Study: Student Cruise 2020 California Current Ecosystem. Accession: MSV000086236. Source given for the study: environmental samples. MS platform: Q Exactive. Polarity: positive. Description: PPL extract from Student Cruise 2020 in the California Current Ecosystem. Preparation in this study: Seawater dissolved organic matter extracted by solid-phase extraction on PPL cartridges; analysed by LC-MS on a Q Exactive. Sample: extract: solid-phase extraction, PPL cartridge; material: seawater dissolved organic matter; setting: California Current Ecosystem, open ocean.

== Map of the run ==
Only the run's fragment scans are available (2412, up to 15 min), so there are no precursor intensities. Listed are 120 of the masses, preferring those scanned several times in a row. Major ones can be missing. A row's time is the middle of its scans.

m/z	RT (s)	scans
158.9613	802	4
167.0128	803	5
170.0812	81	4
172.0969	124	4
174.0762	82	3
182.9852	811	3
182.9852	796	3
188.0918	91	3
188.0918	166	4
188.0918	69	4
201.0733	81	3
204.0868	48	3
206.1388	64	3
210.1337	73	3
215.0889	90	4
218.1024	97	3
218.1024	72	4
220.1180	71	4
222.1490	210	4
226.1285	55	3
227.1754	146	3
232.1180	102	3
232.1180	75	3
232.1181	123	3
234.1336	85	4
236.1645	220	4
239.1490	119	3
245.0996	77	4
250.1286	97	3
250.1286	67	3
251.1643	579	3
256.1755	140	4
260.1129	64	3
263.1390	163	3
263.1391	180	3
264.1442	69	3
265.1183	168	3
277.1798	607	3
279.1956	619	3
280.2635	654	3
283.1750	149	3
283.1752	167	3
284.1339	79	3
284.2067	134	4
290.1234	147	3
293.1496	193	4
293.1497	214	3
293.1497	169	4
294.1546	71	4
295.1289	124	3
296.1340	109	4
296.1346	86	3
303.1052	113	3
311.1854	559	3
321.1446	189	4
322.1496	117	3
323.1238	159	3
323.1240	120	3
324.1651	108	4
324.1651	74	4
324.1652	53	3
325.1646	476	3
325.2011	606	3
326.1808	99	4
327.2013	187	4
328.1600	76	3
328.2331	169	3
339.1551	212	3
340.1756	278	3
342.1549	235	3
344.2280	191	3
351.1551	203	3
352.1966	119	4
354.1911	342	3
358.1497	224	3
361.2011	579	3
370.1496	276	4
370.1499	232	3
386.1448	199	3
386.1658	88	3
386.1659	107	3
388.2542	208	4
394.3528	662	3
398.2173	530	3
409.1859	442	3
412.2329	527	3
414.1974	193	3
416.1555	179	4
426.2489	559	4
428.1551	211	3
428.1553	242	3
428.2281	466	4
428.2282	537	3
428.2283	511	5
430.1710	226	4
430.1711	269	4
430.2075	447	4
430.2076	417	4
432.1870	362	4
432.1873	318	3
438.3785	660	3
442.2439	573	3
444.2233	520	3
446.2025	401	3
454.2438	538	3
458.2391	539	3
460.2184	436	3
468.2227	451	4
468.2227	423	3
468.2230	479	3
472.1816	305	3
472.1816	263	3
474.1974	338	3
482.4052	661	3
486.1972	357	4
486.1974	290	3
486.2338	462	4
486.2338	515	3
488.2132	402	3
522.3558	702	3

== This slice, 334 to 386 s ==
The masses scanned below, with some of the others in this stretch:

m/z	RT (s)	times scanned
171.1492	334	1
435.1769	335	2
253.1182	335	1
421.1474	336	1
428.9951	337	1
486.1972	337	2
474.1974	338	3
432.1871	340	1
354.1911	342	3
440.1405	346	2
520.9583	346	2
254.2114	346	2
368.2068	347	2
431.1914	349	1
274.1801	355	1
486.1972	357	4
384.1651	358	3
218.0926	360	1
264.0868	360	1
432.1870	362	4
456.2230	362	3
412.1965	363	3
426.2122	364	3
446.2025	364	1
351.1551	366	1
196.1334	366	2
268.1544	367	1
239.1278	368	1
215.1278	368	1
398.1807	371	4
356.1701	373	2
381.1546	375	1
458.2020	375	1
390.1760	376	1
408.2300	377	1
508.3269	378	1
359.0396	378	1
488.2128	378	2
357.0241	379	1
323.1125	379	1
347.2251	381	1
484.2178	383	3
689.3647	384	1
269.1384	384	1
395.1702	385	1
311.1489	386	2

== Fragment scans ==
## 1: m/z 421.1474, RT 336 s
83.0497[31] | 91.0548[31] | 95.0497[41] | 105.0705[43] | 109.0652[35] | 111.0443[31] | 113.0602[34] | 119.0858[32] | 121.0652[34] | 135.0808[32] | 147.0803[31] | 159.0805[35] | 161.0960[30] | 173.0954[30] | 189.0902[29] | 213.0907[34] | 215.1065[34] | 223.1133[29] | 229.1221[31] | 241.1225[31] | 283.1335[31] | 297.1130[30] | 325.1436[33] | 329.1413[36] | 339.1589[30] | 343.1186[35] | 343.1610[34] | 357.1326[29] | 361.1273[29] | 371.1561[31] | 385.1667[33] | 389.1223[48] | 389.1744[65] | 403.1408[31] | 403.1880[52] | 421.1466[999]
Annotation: Best ion formula, uncertain: C19H26NaO9+. This ion alone may not settle the call. (p = 0.80).
Peaks:
- 421.1466 C19H26NaO9+ (precursor)
- 389.1223 C18H22NaO8+
- 361.1273 C17H22NaO7+
- 357.1326 C18H22NaO6+
- 343.1186 C19H19O6+
- 297.1130 C18H17O4+
- 283.1335 C18H19O3+
- 241.1225 C16H17O2+
- 229.1221 C15H17O2+
- 223.1133 C16H15O+
- 215.1065 C14H15O2+
- 213.0907 C14H13O2+
- 161.0960 C11H13O+
- 159.0805 C11H11O+
- 147.0803 C10H11O+
- 135.0808 C9H11O+
- 121.0652 C8H9O+
- 119.0858 C9H11+
- 113.0602 C6H9O2+
- 111.0443 C6H7O2+
- 109.0652 C7H9O+
- 105.0705 C8H9+
- 95.0497 C6H7O+
- 91.0548 C7H7+
- 83.0497 C5H7O+

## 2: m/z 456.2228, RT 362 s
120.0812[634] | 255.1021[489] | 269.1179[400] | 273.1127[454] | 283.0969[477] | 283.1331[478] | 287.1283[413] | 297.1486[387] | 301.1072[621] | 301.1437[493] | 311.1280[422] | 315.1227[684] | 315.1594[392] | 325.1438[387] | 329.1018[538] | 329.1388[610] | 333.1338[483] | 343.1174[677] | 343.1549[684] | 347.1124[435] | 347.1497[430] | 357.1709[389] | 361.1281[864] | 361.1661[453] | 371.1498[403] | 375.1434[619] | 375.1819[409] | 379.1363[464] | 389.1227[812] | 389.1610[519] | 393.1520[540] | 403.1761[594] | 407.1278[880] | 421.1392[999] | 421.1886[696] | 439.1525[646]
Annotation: The ion is C22H34NO9+.

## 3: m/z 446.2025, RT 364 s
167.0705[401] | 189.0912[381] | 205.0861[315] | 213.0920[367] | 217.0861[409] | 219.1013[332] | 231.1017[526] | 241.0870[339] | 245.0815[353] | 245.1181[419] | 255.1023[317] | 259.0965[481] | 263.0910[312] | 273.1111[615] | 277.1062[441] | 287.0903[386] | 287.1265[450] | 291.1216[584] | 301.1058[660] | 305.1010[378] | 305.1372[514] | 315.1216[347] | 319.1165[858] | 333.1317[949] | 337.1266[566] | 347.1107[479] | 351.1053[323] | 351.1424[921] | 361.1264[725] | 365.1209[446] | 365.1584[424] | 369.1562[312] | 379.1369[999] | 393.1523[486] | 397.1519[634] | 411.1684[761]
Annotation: Best ion formula, uncertain: C20H32NO10+. This ion alone may not settle the call.

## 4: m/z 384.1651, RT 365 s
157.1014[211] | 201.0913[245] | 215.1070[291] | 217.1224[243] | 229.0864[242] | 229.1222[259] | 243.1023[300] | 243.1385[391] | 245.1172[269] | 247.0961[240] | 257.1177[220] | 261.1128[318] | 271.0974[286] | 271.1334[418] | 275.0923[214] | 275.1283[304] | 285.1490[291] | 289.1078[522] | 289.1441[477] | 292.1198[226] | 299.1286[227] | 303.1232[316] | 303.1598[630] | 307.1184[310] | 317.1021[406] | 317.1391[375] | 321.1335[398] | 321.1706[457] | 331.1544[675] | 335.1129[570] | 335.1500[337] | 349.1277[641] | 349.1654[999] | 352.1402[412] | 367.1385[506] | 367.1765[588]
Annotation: The ion is C18H26NO8+. (p = 0.99).
Peaks:
- 352.1402 C17H22NO7+
- 335.1129 C17H19O7+
- 321.1335 C17H21O6+
- 317.1021 C17H17O6+
- 307.1184 C16H19O6+
- 303.1232 C17H19O5+
- 292.1198 C15H18NO5+
- 289.1441 C17H21O4+
- 289.1078 C16H17O5+
- 275.1283 C16H19O4+
- 275.0923 C15H15O5+
- 271.1334 C17H19O3+
- 271.0974 C16H15O4+
- 261.1128 C15H17O4+
- 257.1177 C16H17O3+
- 245.1172 C15H17O3+
- 243.1385 C16H19O2+
- 243.1023 C15H15O3+
- 229.1222 C15H17O2+
- 217.1224 C14H17O2+
- 215.1070 C14H15O2+
- 201.0913 C13H13O2+
- 157.1014 C12H13+

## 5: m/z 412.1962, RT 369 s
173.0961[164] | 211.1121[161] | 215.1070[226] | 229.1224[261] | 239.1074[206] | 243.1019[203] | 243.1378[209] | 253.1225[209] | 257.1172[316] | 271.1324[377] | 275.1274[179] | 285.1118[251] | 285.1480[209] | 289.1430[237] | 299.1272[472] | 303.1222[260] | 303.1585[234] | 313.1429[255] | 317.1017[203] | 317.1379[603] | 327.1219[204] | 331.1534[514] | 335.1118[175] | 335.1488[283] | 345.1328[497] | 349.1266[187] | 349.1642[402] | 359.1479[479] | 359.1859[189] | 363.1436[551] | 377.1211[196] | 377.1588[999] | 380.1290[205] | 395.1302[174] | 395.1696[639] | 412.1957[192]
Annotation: Ion C20H30NO8+, likely [M+NH4]+ of C20H26O8; structure open.

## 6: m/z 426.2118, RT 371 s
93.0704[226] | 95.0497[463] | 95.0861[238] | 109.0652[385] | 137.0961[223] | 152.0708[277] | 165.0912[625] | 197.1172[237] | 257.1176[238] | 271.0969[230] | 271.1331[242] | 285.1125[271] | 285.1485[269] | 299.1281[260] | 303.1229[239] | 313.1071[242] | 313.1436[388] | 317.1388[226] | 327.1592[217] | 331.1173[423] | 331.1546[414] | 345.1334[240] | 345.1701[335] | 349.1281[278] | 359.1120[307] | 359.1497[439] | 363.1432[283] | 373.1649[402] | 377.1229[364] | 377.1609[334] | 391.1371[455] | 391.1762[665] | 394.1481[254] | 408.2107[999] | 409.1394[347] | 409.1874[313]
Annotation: Best ion formula, uncertain: C21H32NO8+. This scan alone may not settle the call. (p = 0.88).
Peaks:
- 409.1874 C21H29O8+
- 391.1762 C21H27O7+
- 377.1609 C20H25O7+
- 373.1649 C21H25O6+
- 359.1497 C20H23O6+
- 345.1701 C20H25O5+
- 345.1334 C19H21O6+
- 331.1546 C19H23O5+
- 327.1592 C20H23O4+
- 317.1388 C18H21O5+
- 313.1436 C19H21O4+
- 313.1071 C18H17O5+
- 299.1281 C18H19O4+
- 285.1485 C18H21O3+
- 197.1172 C11H17O3+
- 165.0912 C10H13O2+
- 152.0708 C8H10NO2+
- 137.0961 C9H13O+
- 109.0652 C7H9O+
- 95.0861 C7H11+
- 95.0497 C6H7O+
- 93.0704 C7H9+

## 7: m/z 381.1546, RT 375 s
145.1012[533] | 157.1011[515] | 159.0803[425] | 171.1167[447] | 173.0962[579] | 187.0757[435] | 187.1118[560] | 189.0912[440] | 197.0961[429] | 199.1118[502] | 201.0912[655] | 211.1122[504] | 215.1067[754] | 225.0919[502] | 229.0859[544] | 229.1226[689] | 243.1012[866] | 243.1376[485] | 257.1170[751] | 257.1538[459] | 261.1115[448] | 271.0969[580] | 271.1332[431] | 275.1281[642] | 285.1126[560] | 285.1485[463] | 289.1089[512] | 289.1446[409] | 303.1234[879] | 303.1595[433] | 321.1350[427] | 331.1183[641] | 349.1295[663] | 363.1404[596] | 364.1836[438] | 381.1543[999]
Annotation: Ion C19H25O8+, likely [M+H]+ of C19H24O8; structure open. (p = 0.88).
Peaks:
- 381.1543 C19H25O8+ (precursor)
- 349.1295 C18H21O7+
- 331.1183 C18H19O6+
- 321.1350 C17H21O6+
- 303.1595 C18H23O4+
- 303.1234 C17H19O5+
- 289.1446 C17H21O4+
- 289.1089 C16H17O5+
- 285.1485 C18H21O3+
- 285.1126 C17H17O4+
- 275.1281 C16H19O4+
- 271.1332 C17H19O3+
- 271.0969 C16H15O4+
- 257.1538 C17H21O2+
- 229.1226 C15H17O2+
- 229.0859 C14H13O3+
- 215.1067 C14H15O2+
- 211.1122 C15H15O+
- 201.0912 C13H13O2+
- 199.1118 C14H15O+
- 197.0961 C14H13O+
- 189.0912 C12H13O2+
- 187.1118 C13H15O+
- 187.0757 C12H11O2+
- 173.0962 C12H13O+
- 171.1167 C13H15+
- 159.0803 C11H11O+
- 157.1011 C12H13+
- 145.1012 C11H13+

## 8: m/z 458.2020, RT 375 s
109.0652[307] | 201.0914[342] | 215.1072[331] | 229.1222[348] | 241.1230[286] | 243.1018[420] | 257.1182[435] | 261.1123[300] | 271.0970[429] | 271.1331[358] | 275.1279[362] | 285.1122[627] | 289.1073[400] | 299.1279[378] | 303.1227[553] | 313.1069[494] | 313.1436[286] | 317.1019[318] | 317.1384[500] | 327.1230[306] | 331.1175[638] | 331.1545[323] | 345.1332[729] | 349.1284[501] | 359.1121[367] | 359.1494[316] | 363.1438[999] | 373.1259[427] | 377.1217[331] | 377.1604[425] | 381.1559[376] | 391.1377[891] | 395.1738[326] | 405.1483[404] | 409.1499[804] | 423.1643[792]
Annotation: Ion C21H32NO10+, likely [M+NH4]+ of C21H28O10; structure open.

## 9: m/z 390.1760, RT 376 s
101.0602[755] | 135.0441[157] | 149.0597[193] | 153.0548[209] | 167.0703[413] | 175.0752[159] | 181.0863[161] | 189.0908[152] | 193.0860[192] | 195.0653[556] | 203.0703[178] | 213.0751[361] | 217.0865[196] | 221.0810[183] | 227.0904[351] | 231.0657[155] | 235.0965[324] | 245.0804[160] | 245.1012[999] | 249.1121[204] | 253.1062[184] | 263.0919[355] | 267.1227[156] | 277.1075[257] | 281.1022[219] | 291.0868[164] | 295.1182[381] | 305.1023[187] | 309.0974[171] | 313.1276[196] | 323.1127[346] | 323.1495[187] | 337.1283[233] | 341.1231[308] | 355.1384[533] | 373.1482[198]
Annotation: Ion C17H28NO9+, likely [M+NH4]+ of C17H24O9; structure open. (p = 0.99).
Peaks:
- 337.1283 C17H21O7+
- 323.1127 C16H19O7+
- 309.0974 C15H17O7+
- 305.1023 C16H17O6+
- 295.1182 C15H19O6+
- 291.0868 C15H15O6+
- 281.1022 C14H17O6+
- 277.1075 C15H17O5+
- 267.1227 C14H19O5+
- 263.0919 C14H15O5+
- 249.1121 C14H17O4+
- 203.0703 C12H11O3+
- 195.0653 C10H11O4+
- 193.0860 C11H13O3+
- 189.0908 C12H13O2+
- 181.0863 C10H13O3+
- 175.0752 C11H11O2+
- 167.0703 C9H11O3+
- 153.0548 C8H9O3+
- 149.0597 C9H9O2+
- 135.0441 C8H7O2+
- 101.0602 C5H9O2+

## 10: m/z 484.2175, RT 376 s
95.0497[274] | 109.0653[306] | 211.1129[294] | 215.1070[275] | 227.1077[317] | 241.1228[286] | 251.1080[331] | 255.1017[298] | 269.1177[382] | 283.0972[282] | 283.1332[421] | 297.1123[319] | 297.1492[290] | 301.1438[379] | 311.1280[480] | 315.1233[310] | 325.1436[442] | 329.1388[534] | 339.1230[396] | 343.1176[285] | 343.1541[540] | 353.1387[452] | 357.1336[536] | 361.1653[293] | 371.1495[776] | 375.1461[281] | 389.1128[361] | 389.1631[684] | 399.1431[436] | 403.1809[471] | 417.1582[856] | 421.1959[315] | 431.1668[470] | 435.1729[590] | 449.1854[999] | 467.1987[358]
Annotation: The ion is C23H34NO10+.

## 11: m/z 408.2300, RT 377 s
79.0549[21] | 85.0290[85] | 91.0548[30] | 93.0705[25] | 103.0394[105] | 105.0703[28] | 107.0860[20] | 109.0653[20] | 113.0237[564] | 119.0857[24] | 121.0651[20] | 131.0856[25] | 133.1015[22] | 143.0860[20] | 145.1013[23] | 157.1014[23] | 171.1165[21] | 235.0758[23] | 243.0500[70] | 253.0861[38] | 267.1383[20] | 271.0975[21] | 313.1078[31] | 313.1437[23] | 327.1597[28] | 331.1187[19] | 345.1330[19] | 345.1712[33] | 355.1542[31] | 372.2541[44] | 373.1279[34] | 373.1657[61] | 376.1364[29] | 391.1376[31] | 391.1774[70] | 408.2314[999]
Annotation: Low-mass fragments fit 113.0237 C5H5O3+, 103.0394 C4H7O3+, 91.0548 C7H7+, 85.0290 C4H5O2+. Ranked ion formulas (unconfirmed): C23H35ClNO3+, score 0.17. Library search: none.

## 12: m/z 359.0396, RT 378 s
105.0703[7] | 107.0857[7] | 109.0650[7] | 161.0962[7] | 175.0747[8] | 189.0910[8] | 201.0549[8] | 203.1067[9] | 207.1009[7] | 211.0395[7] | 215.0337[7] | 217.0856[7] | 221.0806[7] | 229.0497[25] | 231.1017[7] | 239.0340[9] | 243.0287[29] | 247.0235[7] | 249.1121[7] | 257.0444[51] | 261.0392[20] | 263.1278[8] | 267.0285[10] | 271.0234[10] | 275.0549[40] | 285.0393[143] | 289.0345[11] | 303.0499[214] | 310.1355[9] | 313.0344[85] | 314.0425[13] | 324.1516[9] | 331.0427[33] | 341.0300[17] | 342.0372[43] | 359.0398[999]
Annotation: Ion C17H11O9+, likely [M+H]+ of C17H10O9; structure open. (p = 0.75).
Peaks:
- 359.0398 C17H11O9+ (precursor)
- 342.0372 C17H10O8+•
- 341.0300 C17H9O8+
- 313.0344 C16H9O7+
- 303.0499 C15H11O7+
- 289.0345 C14H9O7+
- 285.0393 C15H9O6+
- 275.0549 C14H11O6+
- 261.0392 C13H9O6+
- 257.0444 C14H9O5+
- 243.0287 C13H7O5+
- 229.0497 C13H9O4+

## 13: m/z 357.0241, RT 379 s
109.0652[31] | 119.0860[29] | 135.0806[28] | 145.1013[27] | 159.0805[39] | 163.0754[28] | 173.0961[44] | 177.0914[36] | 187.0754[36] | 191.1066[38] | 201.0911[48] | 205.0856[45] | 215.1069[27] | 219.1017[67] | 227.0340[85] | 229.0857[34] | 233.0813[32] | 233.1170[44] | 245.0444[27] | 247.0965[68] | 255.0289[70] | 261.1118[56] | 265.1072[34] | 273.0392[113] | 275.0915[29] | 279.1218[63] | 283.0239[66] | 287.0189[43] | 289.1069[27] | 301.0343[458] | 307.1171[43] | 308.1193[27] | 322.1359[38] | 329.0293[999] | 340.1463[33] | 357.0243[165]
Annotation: Ion C17H9O9+, likely [M+H]+ of C17H8O9; structure open. (p = 0.82).
Peaks:
- 357.0243 C17H9O9+ (precursor)
- 329.0293 C16H9O8+
- 301.0343 C15H9O7+
- 273.0392 C14H9O6+
- 227.0340 C13H7O4+

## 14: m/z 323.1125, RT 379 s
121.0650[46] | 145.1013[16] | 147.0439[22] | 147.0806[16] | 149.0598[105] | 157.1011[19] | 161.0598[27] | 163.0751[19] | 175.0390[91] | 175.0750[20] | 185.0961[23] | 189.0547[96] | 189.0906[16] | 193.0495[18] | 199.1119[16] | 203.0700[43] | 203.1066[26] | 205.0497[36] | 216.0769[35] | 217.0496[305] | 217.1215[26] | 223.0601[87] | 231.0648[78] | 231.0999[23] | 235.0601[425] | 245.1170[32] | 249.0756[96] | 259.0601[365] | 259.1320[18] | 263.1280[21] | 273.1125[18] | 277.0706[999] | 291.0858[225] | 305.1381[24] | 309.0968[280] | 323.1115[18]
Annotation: Ion C16H19O7+, likely [M+H]+ of C16H18O7; structure open. (p = 0.88).
Peaks:
- 323.1115 C16H19O7+ (precursor)
- 309.0968 C15H17O7+
- 277.0706 C14H13O6+
- 259.0601 C14H11O5+
- 249.0756 C13H13O5+
- 235.0601 C12H11O5+
- 223.0601 C11H11O5+
- 217.0496 C12H9O4+
- 203.0700 C12H11O3+
- 189.0547 C11H9O3+
- 175.0390 C10H7O3+
- 149.0598 C9H9O2+
- 121.0650 C8H9O+

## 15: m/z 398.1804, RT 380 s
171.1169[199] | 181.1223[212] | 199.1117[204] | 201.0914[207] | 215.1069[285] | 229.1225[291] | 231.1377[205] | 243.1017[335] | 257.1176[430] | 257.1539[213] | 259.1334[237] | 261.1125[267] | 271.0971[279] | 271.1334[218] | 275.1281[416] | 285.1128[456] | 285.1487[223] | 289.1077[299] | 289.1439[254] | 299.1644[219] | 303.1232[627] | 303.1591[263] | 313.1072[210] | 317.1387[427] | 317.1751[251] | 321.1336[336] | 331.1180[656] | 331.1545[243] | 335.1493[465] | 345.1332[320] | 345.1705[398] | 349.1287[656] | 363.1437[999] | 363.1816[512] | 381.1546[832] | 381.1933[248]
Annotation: Ion C19H28NO8+, likely [M+NH4]+ of C19H24O8; structure open. (p = 0.99).
Peaks:
- 381.1546 C19H25O8+
- 349.1287 C18H21O7+
- 335.1493 C18H23O6+
- 331.1180 C18H19O6+
- 321.1336 C17H21O6+
- 317.1387 C18H21O5+
- 313.1072 C18H17O5+
- 303.1591 C18H23O4+
- 303.1232 C17H19O5+
- 289.1439 C17H21O4+
- 289.1077 C16H17O5+
- 285.1487 C18H21O3+
- 285.1128 C17H17O4+
- 275.1281 C16H19O4+
- 271.1334 C17H19O3+
- 271.0971 C16H15O4+
- 261.1125 C15H17O4+
- 259.1334 C16H19O3+
- 257.1539 C17H21O2+
- 257.1176 C16H17O3+
- 231.1377 C15H19O2+
- 229.1225 C15H17O2+
- 215.1069 C14H15O2+
- 201.0914 C13H13O2+
- 199.1117 C14H15O+
- 181.1223 C11H17O2+
- 171.1169 C13H15+

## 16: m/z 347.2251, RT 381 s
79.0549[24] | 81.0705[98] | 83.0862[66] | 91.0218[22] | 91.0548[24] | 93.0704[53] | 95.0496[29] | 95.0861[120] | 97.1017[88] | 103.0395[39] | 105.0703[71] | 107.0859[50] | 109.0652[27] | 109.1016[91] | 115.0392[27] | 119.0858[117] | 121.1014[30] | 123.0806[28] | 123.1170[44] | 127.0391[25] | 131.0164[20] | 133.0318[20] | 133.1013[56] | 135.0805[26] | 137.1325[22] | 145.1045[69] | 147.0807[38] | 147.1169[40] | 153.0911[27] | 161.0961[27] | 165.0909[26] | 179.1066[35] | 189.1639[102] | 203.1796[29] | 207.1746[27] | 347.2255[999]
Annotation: Ranked ion formulas (unconfirmed): C18H35O4S+, score 0.89; C21H32ClN2+, score 0.11. The first would be C18H34O4S as [M+H]+. If C18H35O4S+: fragment formulas: 207.1746 C14H23O+, 203.1796 C15H23+, 189.1639 C14H21+, 179.1066 C11H15O2+, 165.0909 C10H13O2+, 161.0961 C11H13O+, 153.0911 C9H13O2+, 147.1169 C11H15+, 147.0807 C10H11O+, 145.1045 C8H17S+, 137.1325 C10H17+, 135.0805 C9H11O+, 133.1013 C10H13+, 133.0318 C5H9O2S+, 131.0164 C5H7O2S+, 127.0391 C6H7O3+, 123.1170 C9H15+, 123.0806 C8H11O+, 121.1014 C9H13+, 119.0858 C9H11+, 115.0392 C5H7O3+, 109.1016 C8H13+, 109.0652 C7H9O+, 107.0859 C8H11+, 105.0703 C8H9+, 103.0395 C4H7O3+, 97.1017 C7H13+, 95.0861 C7H11+, 95.0496 C6H7O+, 93.0704 C7H9+, 91.0548 C7H7+, 91.0218 C3H7OS+, 83.0862 C6H11+, 81.0705 C6H9+, 79.0549 C6H7+. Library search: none.

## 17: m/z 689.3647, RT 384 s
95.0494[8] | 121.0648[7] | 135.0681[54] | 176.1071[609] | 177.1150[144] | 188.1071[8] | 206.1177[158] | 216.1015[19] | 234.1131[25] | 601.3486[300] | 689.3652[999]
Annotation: Ranked ion formulas (unconfirmed): C36H53N2O11+, score 0.27. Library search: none.

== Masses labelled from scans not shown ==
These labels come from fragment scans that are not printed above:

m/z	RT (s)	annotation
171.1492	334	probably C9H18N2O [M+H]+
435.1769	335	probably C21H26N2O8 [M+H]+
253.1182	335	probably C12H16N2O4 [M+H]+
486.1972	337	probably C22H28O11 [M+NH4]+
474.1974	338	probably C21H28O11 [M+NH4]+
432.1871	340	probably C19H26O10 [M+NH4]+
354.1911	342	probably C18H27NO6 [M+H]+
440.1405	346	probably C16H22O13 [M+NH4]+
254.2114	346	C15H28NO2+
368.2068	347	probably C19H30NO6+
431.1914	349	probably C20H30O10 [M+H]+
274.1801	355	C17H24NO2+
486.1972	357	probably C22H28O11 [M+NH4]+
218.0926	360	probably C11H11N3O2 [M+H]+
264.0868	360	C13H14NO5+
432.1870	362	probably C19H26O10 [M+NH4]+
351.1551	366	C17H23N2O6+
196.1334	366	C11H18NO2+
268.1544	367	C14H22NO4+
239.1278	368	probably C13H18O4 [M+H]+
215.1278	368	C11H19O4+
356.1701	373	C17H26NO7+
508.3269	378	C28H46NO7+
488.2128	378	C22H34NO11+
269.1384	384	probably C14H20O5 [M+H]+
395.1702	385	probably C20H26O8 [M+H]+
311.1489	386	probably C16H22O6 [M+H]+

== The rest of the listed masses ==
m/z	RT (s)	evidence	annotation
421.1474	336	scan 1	tentatively C19H26NaO9+
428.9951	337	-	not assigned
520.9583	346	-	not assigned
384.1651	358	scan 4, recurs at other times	C18H26NO8+ (perhaps background, or a peak's tail)
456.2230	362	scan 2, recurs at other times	probably C22H34NO9+ (perhaps background, or a peak's tail)
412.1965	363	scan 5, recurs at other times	probably C20H26O8 [M+NH4]+ (perhaps background, or a peak's tail)
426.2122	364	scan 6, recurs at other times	tentatively C21H32NO8+ (perhaps background, or a peak's tail)
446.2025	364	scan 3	tentatively C20H32NO10+
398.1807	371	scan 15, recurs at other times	probably C19H24O8 [M+NH4]+ (perhaps background, or a peak's tail)
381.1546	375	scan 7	probably C19H24O8 [M+H]+
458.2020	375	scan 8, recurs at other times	probably C21H28O10 [M+NH4]+ (perhaps background, or a peak's tail)
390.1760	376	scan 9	probably C17H24O9 [M+NH4]+
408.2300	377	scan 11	not assigned
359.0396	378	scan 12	probably C17H10O9 [M+H]+
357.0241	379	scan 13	probably C17H8O9 [M+H]+
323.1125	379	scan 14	probably C16H18O7 [M+H]+
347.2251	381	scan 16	not assigned
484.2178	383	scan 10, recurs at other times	probably C23H34NO10+ (perhaps background, or a peak's tail)
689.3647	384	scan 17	not assigned